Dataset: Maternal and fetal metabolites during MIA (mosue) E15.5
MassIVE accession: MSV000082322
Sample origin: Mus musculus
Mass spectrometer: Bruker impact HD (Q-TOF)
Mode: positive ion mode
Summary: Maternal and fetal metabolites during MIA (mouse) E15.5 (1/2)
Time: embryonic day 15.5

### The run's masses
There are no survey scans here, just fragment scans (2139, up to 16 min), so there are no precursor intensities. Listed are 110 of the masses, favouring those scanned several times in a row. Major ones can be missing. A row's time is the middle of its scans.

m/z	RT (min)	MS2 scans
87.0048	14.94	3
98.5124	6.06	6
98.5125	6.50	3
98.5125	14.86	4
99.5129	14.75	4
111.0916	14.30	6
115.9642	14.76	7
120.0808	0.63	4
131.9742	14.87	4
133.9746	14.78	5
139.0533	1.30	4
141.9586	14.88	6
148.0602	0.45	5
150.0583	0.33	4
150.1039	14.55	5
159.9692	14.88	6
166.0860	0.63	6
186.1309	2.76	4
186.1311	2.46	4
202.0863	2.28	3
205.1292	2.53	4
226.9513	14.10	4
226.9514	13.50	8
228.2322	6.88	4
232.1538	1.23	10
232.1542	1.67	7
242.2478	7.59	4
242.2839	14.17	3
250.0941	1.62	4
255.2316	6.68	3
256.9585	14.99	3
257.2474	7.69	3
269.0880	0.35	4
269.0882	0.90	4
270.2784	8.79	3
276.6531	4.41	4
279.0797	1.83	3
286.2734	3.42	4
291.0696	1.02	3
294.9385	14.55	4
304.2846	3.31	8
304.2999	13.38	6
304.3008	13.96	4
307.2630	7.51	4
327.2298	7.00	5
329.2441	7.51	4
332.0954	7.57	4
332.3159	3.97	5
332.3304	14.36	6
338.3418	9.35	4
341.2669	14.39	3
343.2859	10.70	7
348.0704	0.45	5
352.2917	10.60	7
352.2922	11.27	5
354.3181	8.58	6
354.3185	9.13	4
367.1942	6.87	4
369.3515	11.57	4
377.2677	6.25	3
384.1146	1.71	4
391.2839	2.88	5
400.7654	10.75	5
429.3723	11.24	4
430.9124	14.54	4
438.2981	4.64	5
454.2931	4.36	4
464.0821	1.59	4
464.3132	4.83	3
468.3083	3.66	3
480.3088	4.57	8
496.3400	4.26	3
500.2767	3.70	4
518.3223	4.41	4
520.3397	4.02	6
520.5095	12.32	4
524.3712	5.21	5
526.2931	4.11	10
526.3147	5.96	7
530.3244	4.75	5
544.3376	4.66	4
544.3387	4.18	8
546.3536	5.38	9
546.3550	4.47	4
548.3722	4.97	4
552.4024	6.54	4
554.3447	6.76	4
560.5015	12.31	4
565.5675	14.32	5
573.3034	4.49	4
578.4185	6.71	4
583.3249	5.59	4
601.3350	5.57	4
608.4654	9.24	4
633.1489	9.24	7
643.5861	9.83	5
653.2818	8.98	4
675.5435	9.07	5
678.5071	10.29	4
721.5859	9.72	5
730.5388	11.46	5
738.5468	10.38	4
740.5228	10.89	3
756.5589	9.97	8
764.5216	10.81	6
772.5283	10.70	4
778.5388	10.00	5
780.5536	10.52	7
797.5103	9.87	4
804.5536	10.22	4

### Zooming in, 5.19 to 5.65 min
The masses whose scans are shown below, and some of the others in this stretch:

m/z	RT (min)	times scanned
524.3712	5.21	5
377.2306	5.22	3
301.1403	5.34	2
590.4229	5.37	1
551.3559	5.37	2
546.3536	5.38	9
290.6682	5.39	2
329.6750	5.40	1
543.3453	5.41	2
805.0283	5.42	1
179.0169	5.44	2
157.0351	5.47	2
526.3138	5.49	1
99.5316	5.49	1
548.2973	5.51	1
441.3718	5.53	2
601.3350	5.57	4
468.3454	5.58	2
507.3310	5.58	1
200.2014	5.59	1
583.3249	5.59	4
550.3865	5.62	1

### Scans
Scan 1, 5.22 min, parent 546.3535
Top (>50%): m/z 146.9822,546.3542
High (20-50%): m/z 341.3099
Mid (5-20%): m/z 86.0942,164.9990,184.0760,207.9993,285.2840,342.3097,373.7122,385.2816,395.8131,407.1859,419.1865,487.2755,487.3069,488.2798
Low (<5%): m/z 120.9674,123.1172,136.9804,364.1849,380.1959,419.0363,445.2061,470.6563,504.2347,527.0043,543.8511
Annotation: Tentatively the lipid LPC 18:0 or its isomer PC O-18:0 (C26H54NO7P, [M+Na]+).

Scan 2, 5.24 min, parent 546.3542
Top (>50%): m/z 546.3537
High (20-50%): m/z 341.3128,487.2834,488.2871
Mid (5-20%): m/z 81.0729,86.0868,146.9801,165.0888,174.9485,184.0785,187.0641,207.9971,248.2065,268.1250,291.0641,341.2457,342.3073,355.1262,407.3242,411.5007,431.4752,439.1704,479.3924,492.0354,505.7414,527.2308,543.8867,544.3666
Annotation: Ion formula probably C26H54NNaO7P+. A better scan would help confirm this.

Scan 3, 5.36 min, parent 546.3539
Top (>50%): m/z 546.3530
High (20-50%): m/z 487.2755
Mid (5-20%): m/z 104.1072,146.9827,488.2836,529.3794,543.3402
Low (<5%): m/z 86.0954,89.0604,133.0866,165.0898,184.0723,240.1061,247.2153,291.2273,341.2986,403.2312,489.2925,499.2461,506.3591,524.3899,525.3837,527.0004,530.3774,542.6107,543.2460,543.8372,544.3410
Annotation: Tentatively the lipid LPC 18:0 (C26H54NO7P, [M+Na]+). Confidence 0.56.
Fragment ions:
86.0954 C5H12N+
104.1072 C5H14NO+
146.9827 C4H4O4P+
165.0898 C10H13O2+
291.2273 C17H32NaO2+
487.2755 C23H45NaO7P+ loss of C3H9N
489.2925 C23H47NaO7P+ loss of C3H7N
546.3530 C26H54NNaO7P+ (precursor)

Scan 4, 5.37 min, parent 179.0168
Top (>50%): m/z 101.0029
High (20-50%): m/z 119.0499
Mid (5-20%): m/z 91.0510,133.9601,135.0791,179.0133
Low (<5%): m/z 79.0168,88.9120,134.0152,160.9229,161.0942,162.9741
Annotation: Ion formula probably C4H12NaO2S2+. The call may need more than this one scan. Confidence 0.74.
Fragment ions:
101.0029 C2H6NaOS+ loss of C2H6OS

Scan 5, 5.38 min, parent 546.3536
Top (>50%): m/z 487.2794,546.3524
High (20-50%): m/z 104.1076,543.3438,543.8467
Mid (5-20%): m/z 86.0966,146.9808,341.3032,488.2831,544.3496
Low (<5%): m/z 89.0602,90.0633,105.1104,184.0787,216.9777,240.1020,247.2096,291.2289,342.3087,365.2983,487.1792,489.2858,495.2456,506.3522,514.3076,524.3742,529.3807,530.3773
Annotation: Likely the lipid LPC 18:0 (C26H54NO7P, [M+Na]+). Confidence 0.85.
Fragment ions:
86.0966 C5H12N+
104.1076 C5H14NO+
146.9808 C2H5NaO4P+
341.3032 C21H41O3+
487.2794 C23H45NaO7P+ loss of C3H9N
546.3524 C26H54NNaO7P+ (precursor)

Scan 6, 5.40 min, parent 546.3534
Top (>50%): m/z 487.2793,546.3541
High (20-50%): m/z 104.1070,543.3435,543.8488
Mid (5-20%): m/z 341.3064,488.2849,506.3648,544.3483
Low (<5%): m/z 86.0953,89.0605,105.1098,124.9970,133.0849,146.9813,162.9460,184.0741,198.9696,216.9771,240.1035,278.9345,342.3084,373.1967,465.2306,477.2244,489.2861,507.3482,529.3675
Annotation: Likely the lipid LPC 18:0 (C26H54NO7P, [M+Na]+). Confidence 0.85.
Fragment ions:
86.0953 C5H12N+
104.1070 C5H14NO+
146.9813 C2H5NaO4P+
341.3064 C24H39N+•
487.2793 C23H45NaO7P+ loss of C3H9N

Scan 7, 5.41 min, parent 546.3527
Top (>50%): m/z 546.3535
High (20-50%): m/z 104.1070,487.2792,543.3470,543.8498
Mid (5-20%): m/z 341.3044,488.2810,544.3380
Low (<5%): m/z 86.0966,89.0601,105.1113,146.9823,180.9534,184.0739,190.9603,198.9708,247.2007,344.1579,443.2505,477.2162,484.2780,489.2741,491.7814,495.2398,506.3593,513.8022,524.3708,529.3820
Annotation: Likely the lipid LPC 18:0 (C26H54NO7P, [M+Na]+). Confidence 0.85.
Fragment ions:
86.0966 C5H12N+
104.1070 C5H14NO+
341.3044 C21H41O3+
443.2505 C21H41NaO6P+
487.2792 C23H45NaO7P+ loss of C3H9N
546.3535 C26H54NNaO7P+ (precursor)

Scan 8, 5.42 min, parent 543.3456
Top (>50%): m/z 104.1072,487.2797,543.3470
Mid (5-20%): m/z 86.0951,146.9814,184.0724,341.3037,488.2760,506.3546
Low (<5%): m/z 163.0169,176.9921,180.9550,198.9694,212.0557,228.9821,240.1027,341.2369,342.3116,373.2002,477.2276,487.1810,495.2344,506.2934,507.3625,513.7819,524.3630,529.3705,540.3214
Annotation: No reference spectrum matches. No confident formula. Precursor loses C4H8 to 487.2797. Small ions: 104.1072 C5H14NO+, 86.0951 C5H12N+.

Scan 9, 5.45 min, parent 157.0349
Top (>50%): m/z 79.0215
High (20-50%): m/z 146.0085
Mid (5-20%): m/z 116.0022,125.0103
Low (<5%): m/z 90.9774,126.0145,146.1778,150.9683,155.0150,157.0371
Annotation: Ion formula probably C4H13O2S2+. Confidence 0.89.
Fragment ions:
79.0215 C2H7OS+ loss of C2H6OS

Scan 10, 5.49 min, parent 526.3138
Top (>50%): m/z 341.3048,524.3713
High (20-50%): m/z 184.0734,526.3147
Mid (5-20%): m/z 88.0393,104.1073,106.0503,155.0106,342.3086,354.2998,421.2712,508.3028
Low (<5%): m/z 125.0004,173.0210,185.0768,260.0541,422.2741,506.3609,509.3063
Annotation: Composition C24H49NO9P+; not identified further. Confidence 1.00. Likely class: Glycerophospholipids.
Fragment ions:
88.0393 C3H6NO2+
104.1073 C5H14NO+
106.0503 C3H8NO3+
155.0106 C3H8O5P+
184.0734 C5H15NO4P+
341.3048 C21H41O3+
354.2998 C21H40NO3+
421.2712 C21H42O6P+
508.3028 C24H47NO8P+ loss of H2O
526.3147 C24H49NO9P+ (precursor)

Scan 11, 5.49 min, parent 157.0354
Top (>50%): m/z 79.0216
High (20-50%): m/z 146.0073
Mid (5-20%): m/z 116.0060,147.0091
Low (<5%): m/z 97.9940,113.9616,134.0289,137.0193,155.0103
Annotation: Ion formula probably C4H13O2S2+. Confidence 0.89.
Fragment ions:
79.0216 C2H7OS+ loss of C2H6OS

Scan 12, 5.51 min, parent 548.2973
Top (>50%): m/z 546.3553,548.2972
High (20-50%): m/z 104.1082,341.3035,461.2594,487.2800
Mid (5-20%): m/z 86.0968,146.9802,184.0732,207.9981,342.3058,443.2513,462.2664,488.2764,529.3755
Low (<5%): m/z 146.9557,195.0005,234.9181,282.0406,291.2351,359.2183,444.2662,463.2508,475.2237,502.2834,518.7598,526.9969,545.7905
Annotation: Composition C24H48NNaO9P+; not identified further.

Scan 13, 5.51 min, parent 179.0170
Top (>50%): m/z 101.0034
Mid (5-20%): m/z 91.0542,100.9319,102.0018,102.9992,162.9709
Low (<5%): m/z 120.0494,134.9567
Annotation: Ion formula probably C4H12NaO2S2+. Another ion of the same compound would help confirm this. Confidence 0.87.
Fragment ions:
101.0034 C2H6NaOS+ loss of C2H6OS

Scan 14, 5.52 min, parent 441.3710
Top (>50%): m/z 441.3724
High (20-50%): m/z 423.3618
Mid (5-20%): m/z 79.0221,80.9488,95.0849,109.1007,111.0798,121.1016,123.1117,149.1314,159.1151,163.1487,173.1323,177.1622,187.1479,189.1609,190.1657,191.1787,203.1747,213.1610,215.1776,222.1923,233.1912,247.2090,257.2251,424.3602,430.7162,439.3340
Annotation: Composition C30H49O2+; not identified further.

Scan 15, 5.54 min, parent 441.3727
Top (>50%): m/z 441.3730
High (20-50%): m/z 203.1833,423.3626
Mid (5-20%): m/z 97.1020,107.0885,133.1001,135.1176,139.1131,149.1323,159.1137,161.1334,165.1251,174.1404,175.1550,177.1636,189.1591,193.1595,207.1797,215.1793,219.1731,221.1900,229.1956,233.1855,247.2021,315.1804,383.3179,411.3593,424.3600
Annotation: Composition C30H49O2+; not identified further.

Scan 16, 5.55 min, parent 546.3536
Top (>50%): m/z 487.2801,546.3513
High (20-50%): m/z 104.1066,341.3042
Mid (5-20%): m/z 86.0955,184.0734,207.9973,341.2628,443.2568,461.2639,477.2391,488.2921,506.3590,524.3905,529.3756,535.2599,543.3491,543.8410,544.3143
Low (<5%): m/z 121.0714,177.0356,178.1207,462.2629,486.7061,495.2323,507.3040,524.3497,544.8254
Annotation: Tentatively the lipid LPC 18:0 (C26H54NO7P, [M+Na]+). Confidence 0.56.
Fragment ions:
86.0955 C5H12N+
104.1066 C5H14NO+
178.1207 C9H17NNaO+
207.9973 C3H8NNaO6P+
341.2628 C18H38NaO4+
341.3042 C21H41O3+
461.2639 C21H43NaO7P+ loss of C5H11N
487.2801 C23H45NaO7P+ loss of C3H9N
546.3513 C26H54NNaO7P+ (precursor)

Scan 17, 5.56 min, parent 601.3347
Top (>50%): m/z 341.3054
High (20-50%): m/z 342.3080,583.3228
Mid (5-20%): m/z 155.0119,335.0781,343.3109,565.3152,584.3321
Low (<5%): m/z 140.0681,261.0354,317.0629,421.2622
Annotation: [M+H]+ of LPI 18:0, C27H53O12P. Confidence 0.94.
Fragment ions:
341.3054 C21H41O3+
583.3228 C27H52O11P+ loss of H2O

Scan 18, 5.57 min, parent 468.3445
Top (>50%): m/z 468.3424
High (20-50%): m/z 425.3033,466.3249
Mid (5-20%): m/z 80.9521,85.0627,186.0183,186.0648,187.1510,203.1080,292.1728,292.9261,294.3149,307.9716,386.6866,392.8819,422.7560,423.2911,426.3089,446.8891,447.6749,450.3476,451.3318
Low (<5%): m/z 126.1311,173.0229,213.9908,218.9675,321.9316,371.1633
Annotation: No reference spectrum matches. Tentative formulas, best first: C23H51NO6P+, score 0.20.

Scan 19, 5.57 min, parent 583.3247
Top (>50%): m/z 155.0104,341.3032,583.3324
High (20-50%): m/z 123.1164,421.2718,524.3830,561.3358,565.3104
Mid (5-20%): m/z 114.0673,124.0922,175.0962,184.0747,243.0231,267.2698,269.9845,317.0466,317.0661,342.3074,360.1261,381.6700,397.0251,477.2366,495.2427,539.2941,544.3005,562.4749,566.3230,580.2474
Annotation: Elutes with scan 17, and the two masses fit one molecule, C27H53O12P, as [M+H]+ there and [M+H-H2O]+ here. Without that clue: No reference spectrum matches. No confident formula. Precursor loses H2O to 565.3104, C6H10O5 to 421.2718. Small ions: 123.1164 C9H15+.

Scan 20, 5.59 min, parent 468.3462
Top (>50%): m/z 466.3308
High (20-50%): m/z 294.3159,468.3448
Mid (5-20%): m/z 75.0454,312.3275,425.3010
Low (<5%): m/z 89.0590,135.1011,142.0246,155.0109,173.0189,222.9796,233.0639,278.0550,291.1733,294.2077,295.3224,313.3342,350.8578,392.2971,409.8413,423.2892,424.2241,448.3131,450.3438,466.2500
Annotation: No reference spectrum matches. Tentative formulas, best first: C30H46NO3+, score 0.60. Top candidate: [M+H]+ of C30H45NO3. If C30H46NO3+: fragment formulas: 425.3010 C28H41O3+, 294.3159 C20H40N+.

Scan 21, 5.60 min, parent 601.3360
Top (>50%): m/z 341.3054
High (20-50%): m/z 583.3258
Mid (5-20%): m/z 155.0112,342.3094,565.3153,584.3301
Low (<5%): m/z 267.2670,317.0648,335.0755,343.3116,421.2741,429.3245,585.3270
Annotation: [M+H]+ of LPI 18:0, C27H53O12P. Confidence 0.94.
Fragment ions:
341.3054 C21H41O3+
583.3258 C27H52O11P+ loss of H2O

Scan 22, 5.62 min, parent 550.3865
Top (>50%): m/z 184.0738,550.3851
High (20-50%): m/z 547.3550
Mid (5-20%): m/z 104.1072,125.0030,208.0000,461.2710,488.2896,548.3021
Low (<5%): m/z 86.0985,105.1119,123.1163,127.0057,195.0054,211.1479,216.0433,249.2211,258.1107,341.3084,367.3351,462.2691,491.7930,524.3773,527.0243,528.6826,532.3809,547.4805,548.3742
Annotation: LPC 20:1, C28H56NO7P, [M+H]+; lysophosphatidylcholine by its class-specific fragments.
Fragment ions:
104.1072 C5H14NO+
195.0054 C5H8O6P+
208.0000 C5H7NO6P+
550.3851 C28H57NO7P+ (precursor)

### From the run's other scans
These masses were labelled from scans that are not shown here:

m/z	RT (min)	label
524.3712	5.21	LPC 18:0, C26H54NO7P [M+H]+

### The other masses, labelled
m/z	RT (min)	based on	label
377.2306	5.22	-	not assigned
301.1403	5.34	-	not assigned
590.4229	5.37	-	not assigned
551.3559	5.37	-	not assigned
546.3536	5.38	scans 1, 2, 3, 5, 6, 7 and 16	likely LPC 18:0, C26H54NO7P [M+Na]+
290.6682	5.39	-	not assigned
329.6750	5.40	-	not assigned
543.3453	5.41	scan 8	not assigned
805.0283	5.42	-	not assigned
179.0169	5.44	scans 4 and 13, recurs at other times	tentatively C4H12NaO2S2+ (perhaps background, or a peak's tail)
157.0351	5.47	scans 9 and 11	tentatively C4H13O2S2+
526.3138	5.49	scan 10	C24H49NO9P+
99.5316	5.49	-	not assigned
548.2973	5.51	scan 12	probably C24H48NNaO9P+
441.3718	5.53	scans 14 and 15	probably C30H49O2+
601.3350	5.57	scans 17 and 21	LPI 18:0, C27H53O12P [M+H]+
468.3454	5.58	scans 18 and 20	not assigned
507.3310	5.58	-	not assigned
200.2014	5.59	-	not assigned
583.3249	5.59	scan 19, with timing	probably [M+H-H2O]+ of the molecule that gives 601.3350 (LPI 18:0)
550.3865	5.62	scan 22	LPC 20:1, C28H56NO7P [M+H]+

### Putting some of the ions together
- At 5.57 min, 2 masses probably come from one molecule, LPI 18:0 (C27H53O12P): 601.3350 [M+H]+ and 583.3249 [M+H-H2O]+.